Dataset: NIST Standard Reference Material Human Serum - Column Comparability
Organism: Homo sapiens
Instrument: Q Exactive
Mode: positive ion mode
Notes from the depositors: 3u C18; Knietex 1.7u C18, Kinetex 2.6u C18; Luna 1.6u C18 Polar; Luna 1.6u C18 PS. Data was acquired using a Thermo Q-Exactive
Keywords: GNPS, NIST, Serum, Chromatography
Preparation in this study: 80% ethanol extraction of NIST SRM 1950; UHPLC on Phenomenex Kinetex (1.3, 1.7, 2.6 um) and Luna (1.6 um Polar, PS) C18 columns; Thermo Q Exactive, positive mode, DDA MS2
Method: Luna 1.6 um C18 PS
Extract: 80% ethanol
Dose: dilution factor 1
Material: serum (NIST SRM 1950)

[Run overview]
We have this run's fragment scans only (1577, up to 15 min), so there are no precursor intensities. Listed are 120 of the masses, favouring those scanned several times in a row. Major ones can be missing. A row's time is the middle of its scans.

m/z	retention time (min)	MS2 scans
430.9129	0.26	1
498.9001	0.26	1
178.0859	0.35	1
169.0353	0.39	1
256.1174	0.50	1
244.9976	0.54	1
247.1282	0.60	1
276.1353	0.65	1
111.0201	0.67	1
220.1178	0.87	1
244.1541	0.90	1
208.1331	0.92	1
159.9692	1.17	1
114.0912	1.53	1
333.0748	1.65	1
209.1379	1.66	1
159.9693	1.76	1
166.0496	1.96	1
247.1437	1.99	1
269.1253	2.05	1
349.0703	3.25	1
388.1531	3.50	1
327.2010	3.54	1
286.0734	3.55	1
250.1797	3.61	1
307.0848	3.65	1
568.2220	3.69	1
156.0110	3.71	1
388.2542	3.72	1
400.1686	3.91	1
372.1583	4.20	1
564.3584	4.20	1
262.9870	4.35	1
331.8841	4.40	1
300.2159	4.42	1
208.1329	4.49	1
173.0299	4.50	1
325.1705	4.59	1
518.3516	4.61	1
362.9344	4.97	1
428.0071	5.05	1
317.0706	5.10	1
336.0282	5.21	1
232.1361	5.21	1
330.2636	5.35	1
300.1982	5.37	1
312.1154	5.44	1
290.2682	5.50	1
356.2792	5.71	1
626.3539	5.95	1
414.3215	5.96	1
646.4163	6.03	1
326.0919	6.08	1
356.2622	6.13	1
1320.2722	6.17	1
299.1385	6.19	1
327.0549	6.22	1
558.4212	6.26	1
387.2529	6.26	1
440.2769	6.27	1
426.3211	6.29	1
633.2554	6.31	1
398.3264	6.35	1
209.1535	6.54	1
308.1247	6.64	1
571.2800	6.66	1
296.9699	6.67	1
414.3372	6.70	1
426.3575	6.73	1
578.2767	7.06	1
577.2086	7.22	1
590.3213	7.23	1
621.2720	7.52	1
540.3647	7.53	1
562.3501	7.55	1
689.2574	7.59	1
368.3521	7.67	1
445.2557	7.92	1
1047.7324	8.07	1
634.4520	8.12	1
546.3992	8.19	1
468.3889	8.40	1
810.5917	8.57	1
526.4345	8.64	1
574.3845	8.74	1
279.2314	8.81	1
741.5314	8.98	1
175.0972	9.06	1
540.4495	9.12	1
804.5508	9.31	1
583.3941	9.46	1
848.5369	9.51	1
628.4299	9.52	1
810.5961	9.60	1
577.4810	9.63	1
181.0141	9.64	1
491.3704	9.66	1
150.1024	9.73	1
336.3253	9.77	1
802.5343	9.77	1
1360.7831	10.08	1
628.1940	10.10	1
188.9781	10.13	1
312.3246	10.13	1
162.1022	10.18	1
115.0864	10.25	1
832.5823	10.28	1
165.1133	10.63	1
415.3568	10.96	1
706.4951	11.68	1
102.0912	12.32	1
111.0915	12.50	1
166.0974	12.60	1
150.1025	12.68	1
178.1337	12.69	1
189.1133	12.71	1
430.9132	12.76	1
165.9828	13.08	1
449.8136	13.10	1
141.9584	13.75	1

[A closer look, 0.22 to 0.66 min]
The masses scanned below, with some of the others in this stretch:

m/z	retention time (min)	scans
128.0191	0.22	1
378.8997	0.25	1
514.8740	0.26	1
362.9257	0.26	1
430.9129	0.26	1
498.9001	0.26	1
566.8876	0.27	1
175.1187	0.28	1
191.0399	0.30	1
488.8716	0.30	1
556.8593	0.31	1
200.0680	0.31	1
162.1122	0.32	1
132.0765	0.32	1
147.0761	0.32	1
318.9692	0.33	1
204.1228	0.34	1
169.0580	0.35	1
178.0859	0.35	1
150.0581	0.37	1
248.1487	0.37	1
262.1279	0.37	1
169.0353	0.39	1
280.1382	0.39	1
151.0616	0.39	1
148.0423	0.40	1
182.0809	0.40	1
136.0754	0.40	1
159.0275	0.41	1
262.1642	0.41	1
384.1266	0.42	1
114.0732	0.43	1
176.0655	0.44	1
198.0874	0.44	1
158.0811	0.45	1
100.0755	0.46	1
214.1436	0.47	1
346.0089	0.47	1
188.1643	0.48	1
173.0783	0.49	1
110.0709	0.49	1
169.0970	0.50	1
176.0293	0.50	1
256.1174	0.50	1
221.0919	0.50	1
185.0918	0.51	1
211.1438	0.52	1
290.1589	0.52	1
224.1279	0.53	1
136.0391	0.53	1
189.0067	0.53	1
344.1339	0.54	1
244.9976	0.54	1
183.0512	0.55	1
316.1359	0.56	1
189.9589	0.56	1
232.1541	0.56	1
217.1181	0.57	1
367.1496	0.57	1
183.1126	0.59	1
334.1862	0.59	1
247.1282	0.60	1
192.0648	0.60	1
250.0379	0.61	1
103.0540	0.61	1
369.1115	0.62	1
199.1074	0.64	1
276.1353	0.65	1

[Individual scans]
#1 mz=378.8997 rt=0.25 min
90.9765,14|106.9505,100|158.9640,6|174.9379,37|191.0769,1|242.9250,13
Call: Reads as inorganic or metal-containing ion.

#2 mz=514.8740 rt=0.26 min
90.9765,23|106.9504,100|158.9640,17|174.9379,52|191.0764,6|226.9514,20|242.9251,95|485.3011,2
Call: Reads as inorganic or metal-containing ion.

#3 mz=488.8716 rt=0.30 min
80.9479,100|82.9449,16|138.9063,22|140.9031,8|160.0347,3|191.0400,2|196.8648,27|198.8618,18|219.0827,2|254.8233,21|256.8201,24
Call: Reads as inorganic or metal-containing ion.

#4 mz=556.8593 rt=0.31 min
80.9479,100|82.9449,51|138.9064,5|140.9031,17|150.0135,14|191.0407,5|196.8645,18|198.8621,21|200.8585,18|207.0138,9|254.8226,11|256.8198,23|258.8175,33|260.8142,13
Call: Reads as inorganic or metal-containing ion.

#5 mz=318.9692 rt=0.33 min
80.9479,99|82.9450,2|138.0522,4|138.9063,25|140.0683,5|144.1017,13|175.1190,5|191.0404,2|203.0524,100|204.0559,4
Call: Losses from the precursor: C6H12O6 to 138.9063. No formula scored well. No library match.

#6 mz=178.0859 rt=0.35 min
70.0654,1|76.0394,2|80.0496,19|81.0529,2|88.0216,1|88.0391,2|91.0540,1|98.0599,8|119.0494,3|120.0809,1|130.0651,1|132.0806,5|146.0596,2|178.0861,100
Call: The ion is C10H12NO2+.
Assigned peaks:
m/z 76.0394 C2H6NO2+
m/z 80.0496 C5H6N+ (loss of C5H6O2)
m/z 88.0391 C3H6NO2+ (loss of C7H6)
m/z 91.0540 C7H7+ (loss of C3H5NO2)
m/z 98.0599 C5H8NO+ (loss of C5H4O)
m/z 119.0494 C8H7O+ (loss of C2H5NO)
m/z 120.0809 C8H10N+ (loss of C2H2O2)
m/z 130.0651 C9H8N+ (loss of CH4O2)
m/z 132.0806 C9H10N+ (loss of CH2O2)
m/z 146.0596 C9H8NO+ (loss of CH4O)
m/z 178.0861 C10H12NO2+ (precursor)

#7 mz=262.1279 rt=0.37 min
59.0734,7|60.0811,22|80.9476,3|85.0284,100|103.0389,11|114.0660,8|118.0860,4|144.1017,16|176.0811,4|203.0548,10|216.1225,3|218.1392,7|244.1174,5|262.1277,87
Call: [M+H]+ of CAR 4:1;O2, C11H19NO6 (rule-based lipid annotation). Only the carbons, unsaturation and extra oxygens of the chain are known.
Assigned peaks:
m/z 60.0811 C3H10N+
m/z 85.0284 C4H5O2+
m/z 103.0389 C4H7O3+
m/z 144.1017 C7H14NO2+
m/z 203.0548 C8H11O6+ (loss of C3H9N)
m/z 218.1392 C10H20NO4+ (loss of CO2)
m/z 244.1174 C11H18NO5+ (loss of H2O)
m/z 262.1277 C11H20NO6+ (precursor)

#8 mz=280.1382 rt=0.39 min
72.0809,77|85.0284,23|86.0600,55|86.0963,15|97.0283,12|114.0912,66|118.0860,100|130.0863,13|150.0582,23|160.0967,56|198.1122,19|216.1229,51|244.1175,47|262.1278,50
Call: Likely formula C11H21NO7 ([M+H]+, ion C11H22NO7+).
Possible structures for C11H21NO7 [M+H]+ (probability):
CC(C)C(NC(C=O)C(O)C(O)C(O)CO)C(=O)O 15%
N-(1-deoxy-fructopyranos-1-yl)-valine betaine, CC(C)C(NCC1(O)OCC(O)C(O)C1O)C(=O)O 10%
CC(C)C(NCC(=O)C(O)C(O)C(O)CO)C(=O)O 7%
N-(1-Deoxy-1-fructosyl)valine, CC(C)C(NCC1(O)OC(CO)C(O)C1O)C(=O)O 5%
CC(C)C(NC1OC(CO)C(O)C(O)C1O)C(=O)O 4%
not listed 59%
Assigned peaks:
m/z 72.0809 C4H10N+
m/z 85.0284 C4H5O2+
m/z 86.0600 C4H8NO+
m/z 86.0963 C5H12N+
m/z 97.0283 C5H5O2+
m/z 114.0912 C6H12NO+
m/z 118.0860 C5H12NO2+
m/z 130.0863 C6H12NO2+
m/z 160.0967 C7H14NO3+
m/z 198.1122 C10H16NO3+
m/z 216.1229 C10H18NO4+ (loss of CH2O2 + H2O)
m/z 244.1175 C11H18NO5+ (loss of 2 H2O)
m/z 262.1278 C11H20NO6+ (loss of H2O)

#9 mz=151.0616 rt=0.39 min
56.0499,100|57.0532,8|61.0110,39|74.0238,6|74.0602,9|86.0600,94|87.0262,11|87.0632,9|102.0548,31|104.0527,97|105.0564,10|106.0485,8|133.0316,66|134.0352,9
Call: [M+H]+ of C5H11NO2S, probably Methionine, CSCCC(N)C(=O)O. What was isolated is the M+1 isotope of that ion.

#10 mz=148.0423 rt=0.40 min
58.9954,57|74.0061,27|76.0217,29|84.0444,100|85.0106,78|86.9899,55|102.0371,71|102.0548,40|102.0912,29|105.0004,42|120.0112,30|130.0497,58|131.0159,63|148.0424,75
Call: The ion is C5H10NO2S+. Likely class: Carboxylic acids and derivatives.
Assigned peaks:
m/z 58.9954 C2H3S+ (loss of C3H7NO2)
m/z 74.0061 C2H4NS+ (loss of C3H6O2)
m/z 76.0217 C2H6NS+ (loss of C3H4O2)
m/z 84.0444 C4H6NO+ (loss of CH4OS)
m/z 85.0106 C4H5S+ (loss of CH5NO2)
m/z 86.9899 C3H3OS+ (loss of C2H7NO)
m/z 102.0371 C4H8NS+ (loss of CH2O2)
m/z 102.0548 C4H8NO2+ (loss of CH2S)
m/z 105.0004 C3H5O2S+ (loss of C2H5N)
m/z 120.0112 C3H6NO2S+ (loss of C2H4)
m/z 131.0159 C5H7O2S+ (loss of NH3)
m/z 148.0424 C5H10NO2S+ (precursor)

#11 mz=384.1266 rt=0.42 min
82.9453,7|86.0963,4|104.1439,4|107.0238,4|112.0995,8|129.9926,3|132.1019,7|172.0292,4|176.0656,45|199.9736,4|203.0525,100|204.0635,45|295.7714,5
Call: Tentative composition C15H23NNaO9+. Another ion of the same compound would help confirm this.
Assigned peaks:
m/z 132.1019 C6H14NO2+
m/z 203.0525 C6H12NaO6+
m/z 204.0635 C9H11NNaO3+

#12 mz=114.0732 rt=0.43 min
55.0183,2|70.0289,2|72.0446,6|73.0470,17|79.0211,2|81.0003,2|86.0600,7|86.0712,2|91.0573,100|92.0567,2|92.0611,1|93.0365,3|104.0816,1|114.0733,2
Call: No formula scored well. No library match.

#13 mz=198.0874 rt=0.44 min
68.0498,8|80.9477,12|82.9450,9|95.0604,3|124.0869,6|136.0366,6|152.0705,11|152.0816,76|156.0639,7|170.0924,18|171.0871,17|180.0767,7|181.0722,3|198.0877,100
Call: The ion is C8H12N3O3+.
Assigned peaks:
m/z 68.0498 C4H6N+
m/z 124.0869 C6H10N3+ (loss of C2H2O3)
m/z 152.0816 C7H10N3O+ (loss of CH2O2)
m/z 170.0924 C7H12N3O2+ (loss of CO)
m/z 180.0767 C8H10N3O2+ (loss of H2O)
m/z 198.0877 C8H12N3O3+ (precursor)

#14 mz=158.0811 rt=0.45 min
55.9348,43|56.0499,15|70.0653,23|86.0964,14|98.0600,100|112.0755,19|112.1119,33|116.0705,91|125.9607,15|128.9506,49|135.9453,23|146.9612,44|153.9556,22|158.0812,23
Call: Tentative composition C7H12NO3+. This spectrum alone may not be enough to confirm it.
Assigned peaks:
m/z 56.0499 C3H6N+
m/z 70.0653 C4H8N+ (loss of C3H4O3)
m/z 86.0964 C5H12N+ (loss of C2O3)
m/z 98.0600 C5H8NO+ (loss of C2H4O2)
m/z 112.0755 C6H10NO+ (loss of CH2O2)
m/z 116.0705 C5H10NO2+ (loss of C2H2O)
m/z 158.0812 C7H12NO3+ (precursor)

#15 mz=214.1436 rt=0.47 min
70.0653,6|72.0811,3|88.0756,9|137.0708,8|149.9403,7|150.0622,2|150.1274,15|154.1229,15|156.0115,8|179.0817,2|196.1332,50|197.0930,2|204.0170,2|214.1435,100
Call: Likely formula C11H19NO3 ([M+H]+, ion C11H20NO3+).
Assigned peaks:
m/z 70.0653 C4H8N+
m/z 72.0811 C4H10N+
m/z 88.0756 C4H10NO+
m/z 150.1274 C10H16N+ (loss of CH2O2 + H2O)
m/z 154.1229 C9H16NO+ (loss of C2H4O2)
m/z 196.1332 C11H18NO2+ (loss of H2O)
m/z 214.1435 C11H20NO3+ (precursor)

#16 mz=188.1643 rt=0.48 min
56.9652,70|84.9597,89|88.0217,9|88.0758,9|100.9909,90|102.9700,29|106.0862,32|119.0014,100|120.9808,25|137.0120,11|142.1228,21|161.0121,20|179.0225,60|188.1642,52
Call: Tentative composition C10H22NO2+. Some main peaks are unassigned, so the spectrum may be mixed.

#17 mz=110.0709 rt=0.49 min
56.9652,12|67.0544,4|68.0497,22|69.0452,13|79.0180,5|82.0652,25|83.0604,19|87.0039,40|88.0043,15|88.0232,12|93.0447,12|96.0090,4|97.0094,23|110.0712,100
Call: Tentative composition C5H8N3+. This scan alone may not settle the call.

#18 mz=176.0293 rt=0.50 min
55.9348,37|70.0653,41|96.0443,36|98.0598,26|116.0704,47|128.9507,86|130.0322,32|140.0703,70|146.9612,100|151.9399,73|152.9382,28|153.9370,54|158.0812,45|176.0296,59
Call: No formula scored well. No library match.

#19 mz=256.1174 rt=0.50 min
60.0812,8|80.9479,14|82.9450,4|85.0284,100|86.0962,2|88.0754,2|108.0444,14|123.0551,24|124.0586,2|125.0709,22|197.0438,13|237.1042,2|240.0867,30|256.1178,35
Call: Losses from the precursor: C3H9N to 197.0438. Formula candidates: C12H18NO5+, score 0.56. Assuming C12H18NO5+: fragment formulas: 240.0867 C11H14NO5+, 197.0438 C9H9O5+, 108.0444 C6H6NO+, 85.0284 C4H5O2+, 60.0812 C3H10N+. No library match.

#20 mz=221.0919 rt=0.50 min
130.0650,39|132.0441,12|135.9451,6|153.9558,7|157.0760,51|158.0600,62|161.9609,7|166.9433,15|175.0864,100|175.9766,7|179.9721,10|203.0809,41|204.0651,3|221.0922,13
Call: Tentatively Oxindolylalanine, NC(CC1C(=O)Nc2ccccc21)C(=O)O (C11H12N2O3, [M+H]+).
Possible structures for C11H12N2O3 [M+H]+ (probability):
Oxindolylalanine, NC(CC1C(=O)Nc2ccccc21)C(=O)O 61%
O=C(O)C1CC2c3ccccc3NOC2N1 4%
2-(3-amino-2-oxo-3,4-dihydro-1H-quinolin-4-yl)acetic acid, NC1C(=O)Nc2ccccc2C1CC(=O)O 4%
O=C(O)C1CC2(O)c3ccccc3NC2N1 3%
not listed 28%
Assigned peaks:
m/z 130.0650 C9H8N+ (loss of C2H5NO3)
m/z 132.0441 C8H6NO+ (loss of C3H7NO2)
m/z 157.0760 C10H9N2+ (loss of CH2O2 + H2O)
m/z 158.0600 C10H8NO+ (loss of CH5NO2)
m/z 175.0864 C10H11N2O+ (loss of CH2O2)
m/z 203.0809 C11H11N2O2+ (loss of H2O)
m/z 221.0922 C11H13N2O3+ (precursor)

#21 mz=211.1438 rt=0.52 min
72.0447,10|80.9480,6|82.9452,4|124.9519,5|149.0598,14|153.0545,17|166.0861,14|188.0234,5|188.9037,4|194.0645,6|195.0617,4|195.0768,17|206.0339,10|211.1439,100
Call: Losses from the precursor: C2H7N to 166.0861. Small ions: 72.0447 C3H6NO+. No formula scored well. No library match.

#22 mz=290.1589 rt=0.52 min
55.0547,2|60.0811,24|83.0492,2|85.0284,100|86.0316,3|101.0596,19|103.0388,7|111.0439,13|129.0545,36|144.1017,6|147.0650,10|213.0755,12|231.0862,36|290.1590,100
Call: Lipid CAR 6:1;O2 (C13H23NO6, [M+H]+), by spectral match.
Assigned peaks:
m/z 55.0547 C4H7+
m/z 60.0811 C3H10N+
m/z 83.0492 C5H7O+
m/z 85.0284 C4H5O2+
m/z 101.0596 C5H9O2+
m/z 103.0388 C4H7O3+
m/z 111.0439 C6H7O2+
m/z 129.0545 C6H9O3+
m/z 144.1017 C7H14NO2+
m/z 213.0755 C10H13O5+
m/z 231.0862 C10H15O6+ (loss of C3H9N)
m/z 290.1590 C13H24NO6+ (precursor)

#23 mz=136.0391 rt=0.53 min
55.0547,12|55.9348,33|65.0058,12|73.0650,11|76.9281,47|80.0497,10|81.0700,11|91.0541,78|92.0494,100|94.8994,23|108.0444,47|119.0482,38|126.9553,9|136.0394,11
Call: Tentative composition C7H6NO2+.

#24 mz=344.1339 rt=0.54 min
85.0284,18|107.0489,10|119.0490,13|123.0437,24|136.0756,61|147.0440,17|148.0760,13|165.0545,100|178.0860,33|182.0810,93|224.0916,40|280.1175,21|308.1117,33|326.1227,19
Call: The ion is C15H22NO8+.
Assigned peaks:
m/z 85.0284 C4H5O2+
m/z 107.0489 C7H7O+
m/z 119.0490 C8H7O+
m/z 123.0437 C7H7O2+
m/z 136.0756 C8H10NO+
m/z 147.0440 C9H7O2+
m/z 148.0760 C9H10NO+
m/z 165.0545 C9H9O3+
m/z 178.0860 C10H12NO2+
m/z 182.0810 C9H12NO3+
m/z 224.0916 C11H14NO4+
m/z 280.1175 C14H18NO5+ (loss of CH2O2 + H2O)
m/z 308.1117 C15H18NO6+ (loss of 2 H2O)
m/z 326.1227 C15H20NO7+ (loss of H2O)

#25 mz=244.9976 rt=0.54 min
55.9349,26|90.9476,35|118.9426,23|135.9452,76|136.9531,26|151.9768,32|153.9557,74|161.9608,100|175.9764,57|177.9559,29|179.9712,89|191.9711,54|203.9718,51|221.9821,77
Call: Reads as inorganic or metal-containing ion.

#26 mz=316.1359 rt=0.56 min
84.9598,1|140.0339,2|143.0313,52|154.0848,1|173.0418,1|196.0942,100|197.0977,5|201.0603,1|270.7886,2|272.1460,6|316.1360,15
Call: Likely formula C12H23NO7 ([M+Na]+, ion C12H23NNaO7+).
Possible structures for C12H23NO7 [M+Na]+ (probability):
CCC(C)C(NC(C=O)C(O)C(O)C(O)CO)C(=O)O (in silico) 13%
CC(C)CC(NC(C=O)C(O)C(O)C(O)CO)C(=O)O 13%
CC(C)CC(NC1OC(CO)C(O)C(O)C1O)C(=O)O 3%
not listed 71%
Assigned peaks:
m/z 143.0313 C4H8NaO4+
m/z 196.0942 C8H15NNaO3+
m/z 272.1460 C11H23NNaO5+ (loss of CO2)
m/z 316.1360 C12H23NNaO7+ (precursor)

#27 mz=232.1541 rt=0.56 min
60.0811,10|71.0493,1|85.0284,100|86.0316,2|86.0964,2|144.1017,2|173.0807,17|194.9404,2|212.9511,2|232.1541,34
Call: [M]+ of CAR 4:0, C11H22NO4; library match, given at the level the spectrum supports. Branching and the place of the chain on the backbone are not determined.
Assigned peaks:
m/z 60.0811 C3H10N+
m/z 71.0493 C4H7O+
m/z 85.0284 C4H5O2+
m/z 144.1017 C7H14NO2+ (loss of C4H8O2)
m/z 173.0807 C8H13O4+ (loss of C3H9N)
m/z 232.1541 C11H22NO4+ (precursor)

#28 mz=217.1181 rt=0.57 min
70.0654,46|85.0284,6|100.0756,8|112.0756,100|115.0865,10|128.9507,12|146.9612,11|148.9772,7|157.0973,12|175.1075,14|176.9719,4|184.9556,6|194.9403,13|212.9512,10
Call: Level 3: C9H16N2O4 | [M+H]+ | 2,5-Bis(acetylamino)pentanoic acid or isomer | CC(=O)NCCCC(NC(C)=O)C(=O)O.
Assigned peaks:
m/z 70.0654 C4H8N+
m/z 85.0284 C4H5O2+
m/z 112.0756 C6H10NO+
m/z 115.0865 C5H11N2O+
m/z 157.0973 C7H13N2O2+ (loss of C2H4O2)
m/z 175.1075 C7H15N2O3+ (loss of C2H2O)

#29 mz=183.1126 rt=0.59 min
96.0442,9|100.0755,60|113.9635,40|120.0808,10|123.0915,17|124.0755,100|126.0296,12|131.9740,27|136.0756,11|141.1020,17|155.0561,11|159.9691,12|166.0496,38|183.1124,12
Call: Tentative composition C9H15N2O2+. Another ion of the same compound would help confirm this.
Assigned peaks:
m/z 96.0442 C5H6NO+ (loss of C4H9NO)
m/z 100.0755 C5H10NO+ (loss of C4H5NO)
m/z 120.0808 C8H10N+ (loss of CH5NO2)
m/z 123.0915 C7H11N2+ (loss of C2H4O2)
m/z 124.0755 C7H10NO+ (loss of C2H5NO)
m/z 136.0756 C8H10NO+ (loss of CH5NO)
m/z 141.1020 C7H13N2O+ (loss of C2H2O)
m/z 183.1124 C9H15N2O2+ (precursor)

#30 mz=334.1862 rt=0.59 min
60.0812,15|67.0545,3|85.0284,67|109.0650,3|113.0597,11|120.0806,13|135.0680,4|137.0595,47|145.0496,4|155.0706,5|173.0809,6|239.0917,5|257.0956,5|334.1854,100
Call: A weak lead: CAR 8:1;O3, C15H27NO7, [M+H]+.
Assigned peaks:
m/z 60.0812 C3H10N+
m/z 67.0545 C5H7+
m/z 85.0284 C4H5O2+
m/z 109.0650 C7H9O+
m/z 113.0597 C6H9O2+
m/z 120.0806 C8H10N+
m/z 137.0595 C8H9O2+
m/z 145.0496 C6H9O4+
m/z 155.0706 C8H11O3+
m/z 173.0809 C8H13O4+
m/z 239.0917 C12H15O5+
m/z 334.1854 C15H28NO7+ (precursor)

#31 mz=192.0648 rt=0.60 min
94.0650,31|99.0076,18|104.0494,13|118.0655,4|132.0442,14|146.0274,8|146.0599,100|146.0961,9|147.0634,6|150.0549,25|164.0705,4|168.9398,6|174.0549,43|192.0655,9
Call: Likely formula C10H9NO3 ([M+H]+, ion C10H10NO3+).
Assigned peaks:
m/z 94.0650 C6H8N+ (loss of C4H2O3)
m/z 99.0076 C4H3O3+ (loss of C6H7N)
m/z 104.0494 C7H6N+ (loss of C3H4O3)
m/z 132.0442 C8H6NO+ (loss of C2H4O2)
m/z 146.0599 C9H8NO+ (loss of CH2O2)
m/z 150.0549 C8H8NO2+ (loss of C2H2O)
m/z 164.0705 C9H10NO2+ (loss of CO)
m/z 174.0549 C10H8NO2+ (loss of H2O)
m/z 192.0655 C10H10NO3+ (precursor)

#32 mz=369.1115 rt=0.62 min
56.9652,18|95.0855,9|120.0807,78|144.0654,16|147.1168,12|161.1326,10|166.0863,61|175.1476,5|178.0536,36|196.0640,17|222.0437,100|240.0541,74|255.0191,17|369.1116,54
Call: Small ions: 161.1326 C12H17+, 147.1168 C11H15+, 144.0654 C6H10NO3+, 120.0807 C8H10N+, 95.0855 C7H11+. Often a marker: 120.0807 (phenylalanine immonium); isomers are possible. Formula candidates: C16H21N2O6S+, score 0.25. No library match.

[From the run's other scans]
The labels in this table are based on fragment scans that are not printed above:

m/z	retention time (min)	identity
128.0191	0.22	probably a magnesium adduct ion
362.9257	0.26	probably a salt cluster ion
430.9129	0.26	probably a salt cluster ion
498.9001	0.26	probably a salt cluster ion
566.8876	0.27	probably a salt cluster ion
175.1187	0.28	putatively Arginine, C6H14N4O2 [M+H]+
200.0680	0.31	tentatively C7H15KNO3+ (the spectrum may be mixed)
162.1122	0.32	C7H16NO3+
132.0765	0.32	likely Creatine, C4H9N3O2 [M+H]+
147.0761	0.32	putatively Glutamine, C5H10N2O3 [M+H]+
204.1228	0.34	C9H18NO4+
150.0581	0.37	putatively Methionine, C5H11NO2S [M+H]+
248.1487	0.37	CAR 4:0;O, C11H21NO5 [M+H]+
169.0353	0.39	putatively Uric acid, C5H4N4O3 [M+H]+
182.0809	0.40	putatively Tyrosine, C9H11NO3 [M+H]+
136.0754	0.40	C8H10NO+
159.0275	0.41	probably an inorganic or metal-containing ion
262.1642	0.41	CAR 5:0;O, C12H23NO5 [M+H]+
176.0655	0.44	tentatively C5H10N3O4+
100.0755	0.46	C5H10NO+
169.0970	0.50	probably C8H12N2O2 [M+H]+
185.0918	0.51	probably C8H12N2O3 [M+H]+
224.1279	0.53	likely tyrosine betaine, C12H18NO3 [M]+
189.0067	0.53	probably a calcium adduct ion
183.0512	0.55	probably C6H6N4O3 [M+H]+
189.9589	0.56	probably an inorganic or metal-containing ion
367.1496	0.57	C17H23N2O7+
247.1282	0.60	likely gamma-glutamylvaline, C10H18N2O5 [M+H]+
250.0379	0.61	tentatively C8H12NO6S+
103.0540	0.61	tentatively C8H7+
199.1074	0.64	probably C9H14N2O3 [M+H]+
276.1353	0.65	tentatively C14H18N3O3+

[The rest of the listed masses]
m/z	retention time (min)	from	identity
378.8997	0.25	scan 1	probably an inorganic or metal-containing ion
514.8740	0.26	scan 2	probably an inorganic or metal-containing ion
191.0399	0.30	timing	probably [M+2Na-H]+ of the molecule that gives 147.0761 (putatively Glutamine)
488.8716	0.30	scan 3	probably an inorganic or metal-containing ion
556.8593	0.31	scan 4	probably an inorganic or metal-containing ion
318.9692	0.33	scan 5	no label
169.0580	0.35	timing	probably [M+Na]+ of the molecule that gives 147.0761 (putatively Glutamine)
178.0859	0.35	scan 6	C10H12NO2+
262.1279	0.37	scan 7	CAR 4:1;O2, C11H19NO6 [M+H]+
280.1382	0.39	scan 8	probably C11H21NO7 [M+H]+
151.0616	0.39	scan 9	perhaps an isotope peak of C5H12NO2S+
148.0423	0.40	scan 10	C5H10NO2S+
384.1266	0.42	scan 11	tentatively C15H23NNaO9+
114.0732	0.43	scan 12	no label
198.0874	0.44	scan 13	C8H12N3O3+
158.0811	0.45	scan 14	tentatively C7H12NO3+
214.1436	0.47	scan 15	probably C11H19NO3 [M+H]+
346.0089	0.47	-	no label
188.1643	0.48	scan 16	tentatively C10H22NO2+ (the spectrum may be mixed)
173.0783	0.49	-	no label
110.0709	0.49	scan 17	tentatively C5H8N3+
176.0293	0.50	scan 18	no label
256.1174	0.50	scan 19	no label
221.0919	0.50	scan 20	tentatively Oxindolylalanine, C11H12N2O3 [M+H]+
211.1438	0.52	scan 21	no label
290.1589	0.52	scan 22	putatively CAR 6:1;O2, C13H23NO6 [M+H]+
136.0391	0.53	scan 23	tentatively C7H6NO2+
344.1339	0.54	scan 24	C15H22NO8+
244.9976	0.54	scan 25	probably an inorganic or metal-containing ion
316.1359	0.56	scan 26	probably C12H23NO7 [M+Na]+
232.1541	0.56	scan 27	putatively CAR 4:0, C11H22NO4 [M]+
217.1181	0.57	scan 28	tentatively 2,5-Bis(acetylamino)pentanoic acid or an isomer, C9H16N2O4 [M+H]+
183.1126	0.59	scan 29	tentatively C9H15N2O2+
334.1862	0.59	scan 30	tentatively CAR 8:1;O3, C15H27NO7 [M+H]+
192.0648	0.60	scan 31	probably C10H9NO3 [M+H]+
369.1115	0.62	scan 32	no label

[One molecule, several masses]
- At 0.32 min, 3 masses probably come from one molecule, putatively Glutamine (C5H10N2O3): 147.0761 [M+H]+, 169.0580 [M+Na]+ and 191.0399 [M+2Na-H]+.